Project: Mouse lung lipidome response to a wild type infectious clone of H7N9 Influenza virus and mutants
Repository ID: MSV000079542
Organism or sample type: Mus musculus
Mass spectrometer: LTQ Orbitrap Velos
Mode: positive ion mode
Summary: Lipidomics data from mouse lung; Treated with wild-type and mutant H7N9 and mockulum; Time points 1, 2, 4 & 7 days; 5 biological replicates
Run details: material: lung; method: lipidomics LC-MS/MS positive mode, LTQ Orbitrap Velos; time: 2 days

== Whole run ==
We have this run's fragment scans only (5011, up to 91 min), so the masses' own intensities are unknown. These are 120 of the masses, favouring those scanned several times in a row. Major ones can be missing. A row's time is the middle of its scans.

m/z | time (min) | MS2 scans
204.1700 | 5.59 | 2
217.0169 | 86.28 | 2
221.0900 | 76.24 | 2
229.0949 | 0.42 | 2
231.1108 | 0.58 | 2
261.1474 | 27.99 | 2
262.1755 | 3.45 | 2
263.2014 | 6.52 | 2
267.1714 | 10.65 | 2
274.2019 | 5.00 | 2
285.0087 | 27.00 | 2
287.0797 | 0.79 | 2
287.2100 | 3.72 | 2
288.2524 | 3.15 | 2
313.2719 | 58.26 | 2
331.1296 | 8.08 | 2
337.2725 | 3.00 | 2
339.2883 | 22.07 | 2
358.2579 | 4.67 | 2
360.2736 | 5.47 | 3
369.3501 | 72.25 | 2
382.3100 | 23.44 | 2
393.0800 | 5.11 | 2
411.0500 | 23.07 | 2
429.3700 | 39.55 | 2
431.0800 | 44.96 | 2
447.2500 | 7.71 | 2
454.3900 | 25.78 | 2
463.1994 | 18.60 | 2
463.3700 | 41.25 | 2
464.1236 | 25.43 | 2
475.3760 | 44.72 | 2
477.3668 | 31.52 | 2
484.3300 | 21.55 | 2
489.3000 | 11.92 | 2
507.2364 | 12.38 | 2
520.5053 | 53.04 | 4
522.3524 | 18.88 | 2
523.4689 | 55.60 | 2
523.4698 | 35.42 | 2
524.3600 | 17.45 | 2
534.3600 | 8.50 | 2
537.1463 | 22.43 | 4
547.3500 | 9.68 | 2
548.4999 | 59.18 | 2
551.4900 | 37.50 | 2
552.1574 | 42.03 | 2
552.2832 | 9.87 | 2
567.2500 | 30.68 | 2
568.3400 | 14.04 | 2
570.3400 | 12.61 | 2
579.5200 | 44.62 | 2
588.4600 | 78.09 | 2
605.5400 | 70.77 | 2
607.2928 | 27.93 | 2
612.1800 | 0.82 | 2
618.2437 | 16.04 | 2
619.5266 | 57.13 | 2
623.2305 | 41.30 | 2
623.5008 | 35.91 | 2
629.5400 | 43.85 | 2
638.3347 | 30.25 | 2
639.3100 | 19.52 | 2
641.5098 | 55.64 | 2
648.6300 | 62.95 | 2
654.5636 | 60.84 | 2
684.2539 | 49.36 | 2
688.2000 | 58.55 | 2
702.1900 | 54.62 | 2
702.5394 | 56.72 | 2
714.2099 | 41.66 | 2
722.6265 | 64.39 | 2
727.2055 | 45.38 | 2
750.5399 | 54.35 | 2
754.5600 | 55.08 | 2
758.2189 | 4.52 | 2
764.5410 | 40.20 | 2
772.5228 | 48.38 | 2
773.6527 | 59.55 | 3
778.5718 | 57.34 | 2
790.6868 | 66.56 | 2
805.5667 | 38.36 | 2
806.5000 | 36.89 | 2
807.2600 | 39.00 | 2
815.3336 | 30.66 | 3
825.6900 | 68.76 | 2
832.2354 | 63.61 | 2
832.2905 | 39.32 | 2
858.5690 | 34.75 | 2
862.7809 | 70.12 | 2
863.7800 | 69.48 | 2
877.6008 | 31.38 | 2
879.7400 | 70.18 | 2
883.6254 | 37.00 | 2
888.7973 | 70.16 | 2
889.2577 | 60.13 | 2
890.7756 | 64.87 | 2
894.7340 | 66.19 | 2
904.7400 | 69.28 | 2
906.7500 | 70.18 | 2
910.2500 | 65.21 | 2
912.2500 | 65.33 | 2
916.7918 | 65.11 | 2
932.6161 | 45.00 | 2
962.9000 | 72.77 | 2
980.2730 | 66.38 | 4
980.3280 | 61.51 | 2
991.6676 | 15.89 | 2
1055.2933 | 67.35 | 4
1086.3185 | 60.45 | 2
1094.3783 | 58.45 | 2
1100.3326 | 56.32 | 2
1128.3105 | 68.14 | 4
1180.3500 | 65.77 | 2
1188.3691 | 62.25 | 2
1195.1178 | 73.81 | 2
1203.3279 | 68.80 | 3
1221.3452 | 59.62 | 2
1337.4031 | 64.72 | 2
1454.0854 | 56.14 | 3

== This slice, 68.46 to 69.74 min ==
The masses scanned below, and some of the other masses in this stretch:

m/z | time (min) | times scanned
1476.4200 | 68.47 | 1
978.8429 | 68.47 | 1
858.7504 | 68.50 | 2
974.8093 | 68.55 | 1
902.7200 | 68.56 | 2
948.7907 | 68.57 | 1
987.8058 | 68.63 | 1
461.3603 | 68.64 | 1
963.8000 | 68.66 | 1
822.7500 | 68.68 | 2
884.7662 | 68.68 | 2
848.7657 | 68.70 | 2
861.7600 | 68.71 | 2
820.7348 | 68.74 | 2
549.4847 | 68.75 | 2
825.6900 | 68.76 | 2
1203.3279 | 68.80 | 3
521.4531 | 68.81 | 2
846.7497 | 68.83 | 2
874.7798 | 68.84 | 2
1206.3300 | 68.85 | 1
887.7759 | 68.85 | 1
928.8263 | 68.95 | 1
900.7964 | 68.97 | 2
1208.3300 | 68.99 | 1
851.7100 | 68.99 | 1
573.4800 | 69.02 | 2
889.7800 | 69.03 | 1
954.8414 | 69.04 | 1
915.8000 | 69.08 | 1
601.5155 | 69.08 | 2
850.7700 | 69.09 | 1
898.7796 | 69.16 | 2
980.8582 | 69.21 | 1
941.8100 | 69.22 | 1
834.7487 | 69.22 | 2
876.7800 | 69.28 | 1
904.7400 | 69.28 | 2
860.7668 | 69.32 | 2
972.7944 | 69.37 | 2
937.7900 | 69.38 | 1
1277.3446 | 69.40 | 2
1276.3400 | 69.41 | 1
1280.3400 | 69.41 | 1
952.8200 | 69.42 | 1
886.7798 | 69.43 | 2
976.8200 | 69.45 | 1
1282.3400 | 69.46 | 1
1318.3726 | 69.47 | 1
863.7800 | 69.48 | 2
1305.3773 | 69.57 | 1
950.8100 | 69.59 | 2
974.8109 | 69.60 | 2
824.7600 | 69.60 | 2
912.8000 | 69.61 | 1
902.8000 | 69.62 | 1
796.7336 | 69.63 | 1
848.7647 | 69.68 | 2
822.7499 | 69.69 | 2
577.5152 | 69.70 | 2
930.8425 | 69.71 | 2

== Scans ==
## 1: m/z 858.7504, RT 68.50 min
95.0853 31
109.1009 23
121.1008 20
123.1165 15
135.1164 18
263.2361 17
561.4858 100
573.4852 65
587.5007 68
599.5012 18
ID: triacylglycerol; TG 51:4; C54H96O6; [M+NH4]+. Only the total of carbons and double bonds is known.
Annotated peaks:
- 95.0853 C7H11+
- 109.1009 C8H13+
- 121.1008 C9H13+
- 123.1165 C9H15+
- 135.1164 C10H15+
- 263.2361 C18H31O+
- 561.4858 C36H65O4+
- 573.4852 C37H65O4+
- 587.5007 C38H67O4+
- 599.5012 C39H67O4+

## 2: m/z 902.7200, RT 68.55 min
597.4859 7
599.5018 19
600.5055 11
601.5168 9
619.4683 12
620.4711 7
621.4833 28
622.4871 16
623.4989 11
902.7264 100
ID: triacylglycerol; TG 55:10; C58H92O6; [M+NH4]+.
Annotated peaks:
- 597.4859 C39H65O4+
- 599.5018 C39H67O4+
- 601.5168 C39H69O4+
- 619.4683 C41H63O4+
- 621.4833 C41H65O4+
- 623.4989 C41H67O4+
- 902.7264 C58H96NO6+ precursor

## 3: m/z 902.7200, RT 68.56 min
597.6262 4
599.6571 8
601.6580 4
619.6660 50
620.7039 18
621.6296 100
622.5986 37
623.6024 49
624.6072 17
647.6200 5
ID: Ion formula probably C58H96NO6+. This scan alone may not settle the call.

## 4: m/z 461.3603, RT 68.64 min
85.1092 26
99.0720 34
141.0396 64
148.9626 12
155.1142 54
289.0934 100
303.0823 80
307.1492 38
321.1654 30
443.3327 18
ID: The ion is C29H49O4+. This scan alone may not settle the call. Much of the strong signal is not assigned to this ion.

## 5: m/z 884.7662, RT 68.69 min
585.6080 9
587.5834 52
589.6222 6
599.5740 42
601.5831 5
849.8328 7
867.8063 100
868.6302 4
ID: Ion formula probably C56H102NO6+. Much of the strong signal is not assigned to this ion.

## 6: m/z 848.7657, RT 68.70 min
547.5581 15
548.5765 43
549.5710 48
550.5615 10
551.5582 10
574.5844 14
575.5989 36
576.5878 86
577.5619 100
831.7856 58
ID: Ion formula probably C53H102NO6+.

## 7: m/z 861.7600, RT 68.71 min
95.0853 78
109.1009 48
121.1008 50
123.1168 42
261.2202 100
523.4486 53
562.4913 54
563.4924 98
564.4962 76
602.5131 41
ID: The ion is C53H101N2O6+. This ion alone may not settle the call.
Annotated peaks:
- 95.0853 C7H11+
- 109.1009 C8H13+
- 121.1008 C9H13+
- 123.1168 C9H15+
- 261.2202 C18H29O+
- 564.4962 C35H66NO4+
- 602.5131 C38H68NO4+

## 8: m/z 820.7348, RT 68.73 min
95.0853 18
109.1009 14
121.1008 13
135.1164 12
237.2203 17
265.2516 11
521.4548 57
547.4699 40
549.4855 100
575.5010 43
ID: Lipid: TG 48:2 (C51H94O6, [M+NH4]+). Only the total of carbons and double bonds is known.
Annotated peaks:
- 95.0853 C7H11+
- 109.1009 C8H13+
- 121.1008 C9H13+
- 135.1164 C10H15+
- 237.2203 C16H29O+
- 265.2516 C18H33O+
- 521.4548 C33H61O4+
- 547.4699 C35H63O4+
- 549.4855 C35H65O4+
- 575.5010 C37H67O4+

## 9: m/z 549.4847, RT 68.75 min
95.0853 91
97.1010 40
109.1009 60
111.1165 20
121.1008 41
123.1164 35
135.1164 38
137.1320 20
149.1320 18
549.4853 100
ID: The ion is C35H65O4+. Class: Glycerolipids.
Annotated peaks:
- 95.0853 C7H11+
- 97.1010 C7H13+
- 109.1009 C8H13+
- 111.1165 C8H15+
- 121.1008 C9H13+
- 123.1164 C9H15+
- 135.1164 C10H15+
- 137.1320 C10H17+
- 149.1320 C11H17+
- 549.4853 C35H65O4+ precursor

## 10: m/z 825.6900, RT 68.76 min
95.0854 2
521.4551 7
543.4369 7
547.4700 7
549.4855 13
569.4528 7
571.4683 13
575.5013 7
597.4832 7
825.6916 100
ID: Elutes with scan 8, and the two masses fit one molecule, C51H94O6, as [M+NH4]+ there and [M+Na]+ here. That would make the ion C51H94NaO6+.
Annotated peaks:
- 95.0854 C7H11+
- 569.4528 C35H62NaO4+
- 597.4832 C37H66NaO4+
- 825.6916 C51H94NaO6+ precursor

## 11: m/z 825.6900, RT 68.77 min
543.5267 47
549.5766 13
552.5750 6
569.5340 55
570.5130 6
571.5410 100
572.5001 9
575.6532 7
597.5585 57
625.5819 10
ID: Comes out with scan 8, and the two masses fit one molecule, C51H94O6, as [M+NH4]+ there and [M+Na]+ here. That would make the ion C51H94NaO6+.

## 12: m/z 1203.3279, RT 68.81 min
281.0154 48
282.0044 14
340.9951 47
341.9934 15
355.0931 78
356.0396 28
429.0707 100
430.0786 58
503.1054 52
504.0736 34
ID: Likely siloxane background ion. This scan alone may not settle the call.

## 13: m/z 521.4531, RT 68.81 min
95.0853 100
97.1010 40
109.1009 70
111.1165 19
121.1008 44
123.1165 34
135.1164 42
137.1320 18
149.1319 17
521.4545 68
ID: The ion is C33H61O4+. Class: Glycerolipids.
Annotated peaks:
- 95.0853 C7H11+
- 97.1010 C7H13+
- 109.1009 C8H13+
- 111.1165 C8H15+
- 121.1008 C9H13+
- 123.1165 C9H15+
- 135.1164 C10H15+
- 137.1320 C10H17+
- 149.1319 C11H17+
- 521.4545 C33H61O4+ precursor

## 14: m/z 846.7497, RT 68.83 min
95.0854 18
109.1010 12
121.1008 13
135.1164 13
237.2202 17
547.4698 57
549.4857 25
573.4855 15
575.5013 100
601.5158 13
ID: triacylglycerol; TG 50:3; C53H96O6; [M+NH4]+.
Annotated peaks:
- 95.0854 C7H11+
- 109.1010 C8H13+
- 121.1008 C9H13+
- 135.1164 C10H15+
- 237.2202 C16H29O+
- 547.4698 C35H63O4+
- 549.4857 C35H65O4+
- 573.4855 C37H65O4+
- 575.5013 C37H67O4+
- 601.5158 C39H69O4+

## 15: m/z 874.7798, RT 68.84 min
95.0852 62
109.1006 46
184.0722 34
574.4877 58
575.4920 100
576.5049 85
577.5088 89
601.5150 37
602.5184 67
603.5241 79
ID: Small ions: 109.1006 C8H13+, 95.0852 C7H11+.

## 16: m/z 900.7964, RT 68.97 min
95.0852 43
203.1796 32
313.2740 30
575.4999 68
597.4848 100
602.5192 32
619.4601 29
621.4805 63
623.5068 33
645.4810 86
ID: The ion is C57H106NO6+. Much of the strong signal is not assigned to this ion.

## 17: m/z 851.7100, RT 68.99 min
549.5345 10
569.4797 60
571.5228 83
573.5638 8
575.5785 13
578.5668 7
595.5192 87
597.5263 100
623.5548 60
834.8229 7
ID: Ion formula probably C53H96NaO6+. This scan alone may not settle the call.

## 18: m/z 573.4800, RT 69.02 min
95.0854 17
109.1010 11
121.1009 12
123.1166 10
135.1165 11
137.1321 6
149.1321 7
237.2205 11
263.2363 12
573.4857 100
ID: Small ions: 149.1321 C11H17+, 137.1321 C10H17+, 135.1165 C10H15+, 123.1166 C9H15+, 121.1009 C9H13+, 109.1010 C8H13+, 95.0854 C7H11+. Ranked ion formulas (unconfirmed): C32H65N2O6+ 0.41.

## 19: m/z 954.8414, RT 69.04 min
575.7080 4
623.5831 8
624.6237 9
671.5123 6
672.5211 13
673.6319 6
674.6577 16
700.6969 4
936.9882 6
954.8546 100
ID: Ion formula probably C61H112NO6+.
Annotated peaks:
- 672.5211 C41H70NO6+
- 673.6319 C41H85O6+
- 674.6577 C48H84N+
- 700.6969 C47H90NO2+
- 954.8546 C61H112NO6+ precursor

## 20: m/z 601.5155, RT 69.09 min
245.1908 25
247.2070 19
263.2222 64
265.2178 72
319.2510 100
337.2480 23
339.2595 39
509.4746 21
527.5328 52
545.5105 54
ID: Ion formula probably C39H69O4+. This scan alone may not settle the call.

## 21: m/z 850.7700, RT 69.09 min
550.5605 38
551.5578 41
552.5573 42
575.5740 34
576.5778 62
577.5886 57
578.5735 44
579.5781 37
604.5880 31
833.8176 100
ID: Ion formula probably C53H102NO6+. What was isolated is the M+2 isotope of that ion.

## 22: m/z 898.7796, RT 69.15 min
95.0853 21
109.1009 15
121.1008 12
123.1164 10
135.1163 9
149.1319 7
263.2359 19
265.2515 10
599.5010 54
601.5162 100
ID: Lipid: TG 54:5 (C57H100O6, [M+NH4]+).
Annotated peaks:
- 95.0853 C7H11+
- 109.1009 C8H13+
- 121.1008 C9H13+
- 123.1164 C9H15+
- 135.1163 C10H15+
- 149.1319 C11H17+
- 263.2359 C18H31O+
- 265.2515 C18H33O+
- 599.5010 C39H67O4+
- 601.5162 C39H69O4+

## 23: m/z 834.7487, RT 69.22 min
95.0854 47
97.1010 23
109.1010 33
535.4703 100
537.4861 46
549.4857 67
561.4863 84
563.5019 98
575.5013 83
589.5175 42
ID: Lipid: TG 49:2 (C52H96O6, [M+NH4]+).
Annotated peaks:
- 95.0854 C7H11+
- 97.1010 C7H13+
- 109.1010 C8H13+
- 535.4703 C34H63O4+
- 537.4861 C34H65O4+
- 549.4857 C35H65O4+
- 561.4863 C36H65O4+
- 563.5019 C36H67O4+
- 575.5013 C37H67O4+
- 589.5175 C38H69O4+

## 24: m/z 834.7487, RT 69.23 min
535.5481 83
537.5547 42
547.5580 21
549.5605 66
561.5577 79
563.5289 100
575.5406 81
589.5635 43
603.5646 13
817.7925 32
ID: The ion is C52H100NO6+. This scan alone may not settle the call.

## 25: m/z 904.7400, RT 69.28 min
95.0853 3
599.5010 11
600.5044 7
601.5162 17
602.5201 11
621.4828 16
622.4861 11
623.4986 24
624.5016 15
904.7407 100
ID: Small ions: 95.0853 C7H11+.

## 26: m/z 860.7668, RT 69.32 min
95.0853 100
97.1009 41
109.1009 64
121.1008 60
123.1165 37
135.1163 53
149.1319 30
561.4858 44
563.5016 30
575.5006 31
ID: Level 3: TG 51:3 | C54H98O6 | [M+NH4]+.
Annotated peaks:
- 95.0853 C7H11+
- 97.1009 C7H13+
- 109.1009 C8H13+
- 121.1008 C9H13+
- 123.1165 C9H15+
- 135.1163 C10H15+
- 149.1319 C11H17+
- 561.4858 C36H65O4+
- 563.5016 C36H67O4+
- 575.5006 C37H67O4+

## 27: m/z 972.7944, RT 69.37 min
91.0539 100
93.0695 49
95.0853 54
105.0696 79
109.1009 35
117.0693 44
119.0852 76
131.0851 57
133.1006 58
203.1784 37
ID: Ion C63H106NO6+, likely [M+NH4]+ of C63H102O6; structure open. Class: Glycerolipids. This scan alone may not settle the call.
Annotated peaks:
- 91.0539 C7H7+
- 93.0695 C7H9+
- 95.0853 C7H11+
- 105.0696 C8H9+
- 109.1009 C8H13+
- 117.0693 C9H9+
- 119.0852 C9H11+
- 131.0851 C10H11+
- 133.1006 C10H13+
- 203.1784 C15H23+

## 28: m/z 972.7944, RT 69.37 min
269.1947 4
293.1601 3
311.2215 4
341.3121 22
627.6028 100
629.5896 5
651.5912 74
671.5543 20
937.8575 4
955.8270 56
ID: Ion formula probably C63H106NO6+.
Annotated peaks:
- 627.6028 C43H79O2+
- 651.5912 C41H79O5+

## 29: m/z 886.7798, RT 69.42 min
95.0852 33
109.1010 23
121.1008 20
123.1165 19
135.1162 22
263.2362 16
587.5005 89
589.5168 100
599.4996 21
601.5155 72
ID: [M+NH4]+ of TG 53:4, C56H100O6 (rule-based lipid annotation).
Annotated peaks:
- 95.0852 C7H11+
- 109.1010 C8H13+
- 121.1008 C9H13+
- 123.1165 C9H15+
- 135.1162 C10H15+
- 263.2362 C18H31O+
- 587.5005 C38H67O4+
- 589.5168 C38H69O4+
- 599.4996 C39H67O4+
- 601.5155 C39H69O4+

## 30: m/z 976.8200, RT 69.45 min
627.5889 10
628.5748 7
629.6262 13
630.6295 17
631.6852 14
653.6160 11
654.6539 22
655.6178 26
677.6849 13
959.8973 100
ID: Ion formula probably C61H111NNaO6+. This ion alone may not settle the call.

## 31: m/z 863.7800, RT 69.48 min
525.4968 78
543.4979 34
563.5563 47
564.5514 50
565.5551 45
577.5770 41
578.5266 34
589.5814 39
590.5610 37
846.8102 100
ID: Ion formula probably C53H103N2O6+. This ion alone may not settle the call.

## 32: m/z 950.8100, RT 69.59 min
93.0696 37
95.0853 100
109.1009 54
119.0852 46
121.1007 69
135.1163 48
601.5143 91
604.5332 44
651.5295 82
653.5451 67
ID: Level 3: TG 58:7 | C61H104O6 | [M+NH4]+.
Annotated peaks:
- 93.0696 C7H9+
- 95.0853 C7H11+
- 109.1009 C8H13+
- 119.0852 C9H11+
- 121.1007 C9H13+
- 135.1163 C10H15+
- 601.5143 C39H69O4+
- 651.5295 C43H71O4+
- 653.5451 C43H73O4+

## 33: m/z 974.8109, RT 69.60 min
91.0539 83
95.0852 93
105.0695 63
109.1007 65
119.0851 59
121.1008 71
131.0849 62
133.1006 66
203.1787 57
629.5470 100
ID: The ion is C63H108NO6+. Class: Glycerolipids.
Annotated peaks:
- 91.0539 C7H7+
- 95.0852 C7H11+
- 105.0695 C8H9+
- 109.1007 C8H13+
- 119.0851 C9H11+
- 121.1008 C9H13+
- 131.0849 C10H11+
- 133.1006 C10H13+
- 203.1787 C15H23+
- 629.5470 C41H73O4+

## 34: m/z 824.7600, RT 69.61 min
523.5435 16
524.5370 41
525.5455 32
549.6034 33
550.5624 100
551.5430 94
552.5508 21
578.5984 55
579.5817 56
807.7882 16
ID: Ion formula probably C51H100NO6+. What was isolated is the M+2 isotope of that ion.

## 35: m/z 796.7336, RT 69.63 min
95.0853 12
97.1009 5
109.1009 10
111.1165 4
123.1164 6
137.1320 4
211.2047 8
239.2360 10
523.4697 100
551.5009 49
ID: [M+NH4]+ of TG 46:0, C49H94O6 (rule-based lipid annotation).
Annotated peaks:
- 95.0853 C7H11+
- 97.1009 C7H13+
- 109.1009 C8H13+
- 123.1164 C9H15+
- 211.2047 C14H27O+
- 239.2360 C16H31O+
- 523.4697 C33H63O4+
- 551.5009 C35H67O4+

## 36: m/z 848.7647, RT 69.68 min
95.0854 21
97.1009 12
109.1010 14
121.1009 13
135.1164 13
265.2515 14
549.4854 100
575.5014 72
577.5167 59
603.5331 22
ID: triacylglycerol; TG 50:2; C53H98O6; [M+NH4]+.
Annotated peaks:
- 95.0854 C7H11+
- 97.1009 C7H13+
- 109.1010 C8H13+
- 121.1009 C9H13+
- 135.1164 C10H15+
- 265.2515 C18H33O+
- 549.4854 C35H65O4+
- 575.5014 C37H67O4+
- 577.5167 C37H69O4+
- 603.5331 C39H71O4+

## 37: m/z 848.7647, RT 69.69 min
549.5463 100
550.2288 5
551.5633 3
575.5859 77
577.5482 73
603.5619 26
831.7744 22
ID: Ion formula probably C53H102NO6+.

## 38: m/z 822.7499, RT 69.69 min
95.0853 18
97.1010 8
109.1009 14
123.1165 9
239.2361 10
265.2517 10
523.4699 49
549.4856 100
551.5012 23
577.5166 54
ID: Lipid: TG 48:1 (C51H96O6, [M+NH4]+).
Annotated peaks:
- 95.0853 C7H11+
- 97.1010 C7H13+
- 109.1009 C8H13+
- 123.1165 C9H15+
- 239.2361 C16H31O+
- 265.2517 C18H33O+
- 523.4699 C33H63O4+
- 549.4856 C35H65O4+
- 551.5012 C35H67O4+
- 577.5166 C37H69O4+

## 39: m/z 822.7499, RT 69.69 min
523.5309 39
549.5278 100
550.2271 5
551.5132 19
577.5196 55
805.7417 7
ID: Ion formula probably C51H100NO6+.

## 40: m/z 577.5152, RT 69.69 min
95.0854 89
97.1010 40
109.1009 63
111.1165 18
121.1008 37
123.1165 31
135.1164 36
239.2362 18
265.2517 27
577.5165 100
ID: The ion is C37H69O4+. Class: Glycerolipids.
Annotated peaks:
- 95.0854 C7H11+
- 97.1010 C7H13+
- 109.1009 C8H13+
- 111.1165 C8H15+
- 121.1008 C9H13+
- 123.1165 C9H15+
- 135.1164 C10H15+
- 239.2362 C16H31O+
- 265.2517 C18H33O+
- 577.5165 C37H69O4+ precursor

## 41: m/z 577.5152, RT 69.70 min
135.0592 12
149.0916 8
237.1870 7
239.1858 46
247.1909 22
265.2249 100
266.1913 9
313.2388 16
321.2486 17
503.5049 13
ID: The ion is C37H69O4+. This scan alone may not settle the call.

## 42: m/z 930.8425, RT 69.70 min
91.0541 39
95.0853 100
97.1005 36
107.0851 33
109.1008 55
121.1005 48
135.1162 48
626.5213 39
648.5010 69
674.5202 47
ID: Ion formula probably C59H112NO6+.
Annotated peaks:
- 91.0541 C7H7+
- 95.0853 C7H11+
- 97.1005 C7H13+
- 107.0851 C8H11+
- 109.1008 C8H13+
- 121.1005 C9H13+
- 135.1162 C10H15+

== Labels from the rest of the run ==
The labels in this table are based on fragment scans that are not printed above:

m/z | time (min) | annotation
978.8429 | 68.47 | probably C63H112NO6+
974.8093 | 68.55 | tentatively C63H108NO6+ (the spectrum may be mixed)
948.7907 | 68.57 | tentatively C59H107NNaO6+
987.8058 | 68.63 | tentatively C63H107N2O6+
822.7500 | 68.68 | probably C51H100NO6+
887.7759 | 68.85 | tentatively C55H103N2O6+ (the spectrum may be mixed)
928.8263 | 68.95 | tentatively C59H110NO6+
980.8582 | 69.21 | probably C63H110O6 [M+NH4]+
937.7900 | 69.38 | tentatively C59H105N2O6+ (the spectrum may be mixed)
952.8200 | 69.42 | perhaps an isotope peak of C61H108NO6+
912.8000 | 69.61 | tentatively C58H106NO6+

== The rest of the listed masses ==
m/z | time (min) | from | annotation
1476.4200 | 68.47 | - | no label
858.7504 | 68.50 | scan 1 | TG 51:4, C54H96O6 [M+NH4]+
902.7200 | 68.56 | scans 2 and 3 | TG 55:10, C58H92O6 [M+NH4]+
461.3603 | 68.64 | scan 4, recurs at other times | probably C29H49O4+ (the spectrum may be mixed) (perhaps background, or a peak's tail)
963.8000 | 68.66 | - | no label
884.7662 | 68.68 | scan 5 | tentatively C56H102NO6+ (the spectrum may be mixed)
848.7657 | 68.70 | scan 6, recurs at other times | tentatively C53H102NO6+ (perhaps background, or a peak's tail)
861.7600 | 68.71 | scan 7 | probably C53H101N2O6+
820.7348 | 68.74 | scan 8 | TG 48:2, C51H94O6 [M+NH4]+
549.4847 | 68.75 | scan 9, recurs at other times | C35H65O4+ (perhaps background, or a peak's tail)
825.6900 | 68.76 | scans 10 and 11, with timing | probably [M+Na]+ of the molecule that gives 820.7348 (TG 48:2)
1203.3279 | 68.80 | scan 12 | probably a siloxane background ion
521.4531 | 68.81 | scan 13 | C33H61O4+
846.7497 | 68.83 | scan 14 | TG 50:3, C53H96O6 [M+NH4]+
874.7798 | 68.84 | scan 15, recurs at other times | no label (perhaps background, or a peak's tail)
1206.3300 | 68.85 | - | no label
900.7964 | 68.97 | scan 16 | probably C57H106NO6+ (the spectrum may be mixed)
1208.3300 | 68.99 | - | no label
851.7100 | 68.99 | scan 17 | tentatively C53H96NaO6+
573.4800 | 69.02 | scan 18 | no label
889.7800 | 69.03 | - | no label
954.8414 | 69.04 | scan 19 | tentatively C61H112NO6+
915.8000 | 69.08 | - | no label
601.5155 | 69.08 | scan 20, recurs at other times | tentatively C39H69O4+ (perhaps background, or a peak's tail)
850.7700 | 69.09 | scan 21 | perhaps an isotope peak of C53H102NO6+
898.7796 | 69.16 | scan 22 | TG 54:5, C57H100O6 [M+NH4]+
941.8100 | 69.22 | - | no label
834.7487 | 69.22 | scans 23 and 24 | TG 49:2, C52H96O6 [M+NH4]+
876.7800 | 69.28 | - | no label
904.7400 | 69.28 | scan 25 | no label
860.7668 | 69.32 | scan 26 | TG 51:3, C54H98O6 [M+NH4]+
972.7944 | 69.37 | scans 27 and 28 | probably C63H102O6 [M+NH4]+
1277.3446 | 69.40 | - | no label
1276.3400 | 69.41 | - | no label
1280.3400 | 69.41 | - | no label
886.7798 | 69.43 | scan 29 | TG 53:4, C56H100O6 [M+NH4]+
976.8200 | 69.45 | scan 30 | tentatively C61H111NNaO6+
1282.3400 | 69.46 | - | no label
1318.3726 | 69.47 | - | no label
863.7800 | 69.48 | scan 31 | tentatively C53H103N2O6+
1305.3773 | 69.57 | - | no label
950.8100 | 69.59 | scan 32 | TG 58:7, C61H104O6 [M+NH4]+
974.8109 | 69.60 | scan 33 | C63H108NO6+
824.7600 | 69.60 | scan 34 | perhaps an isotope peak of C51H100NO6+
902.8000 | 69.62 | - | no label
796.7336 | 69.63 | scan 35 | TG 46:0, C49H94O6 [M+NH4]+
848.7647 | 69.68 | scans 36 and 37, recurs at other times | TG 50:2, C53H98O6 [M+NH4]+ (perhaps background, or a peak's tail)
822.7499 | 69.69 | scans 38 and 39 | TG 48:1, C51H96O6 [M+NH4]+
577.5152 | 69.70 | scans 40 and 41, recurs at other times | C37H69O4+ (perhaps background, or a peak's tail)
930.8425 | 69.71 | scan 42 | tentatively C59H112NO6+

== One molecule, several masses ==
- At 68.74 min, 2 masses probably come from one molecule, TG 48:2 (C51H94O6): 820.7348 [M+NH4]+ and 825.6900 [M+Na]+.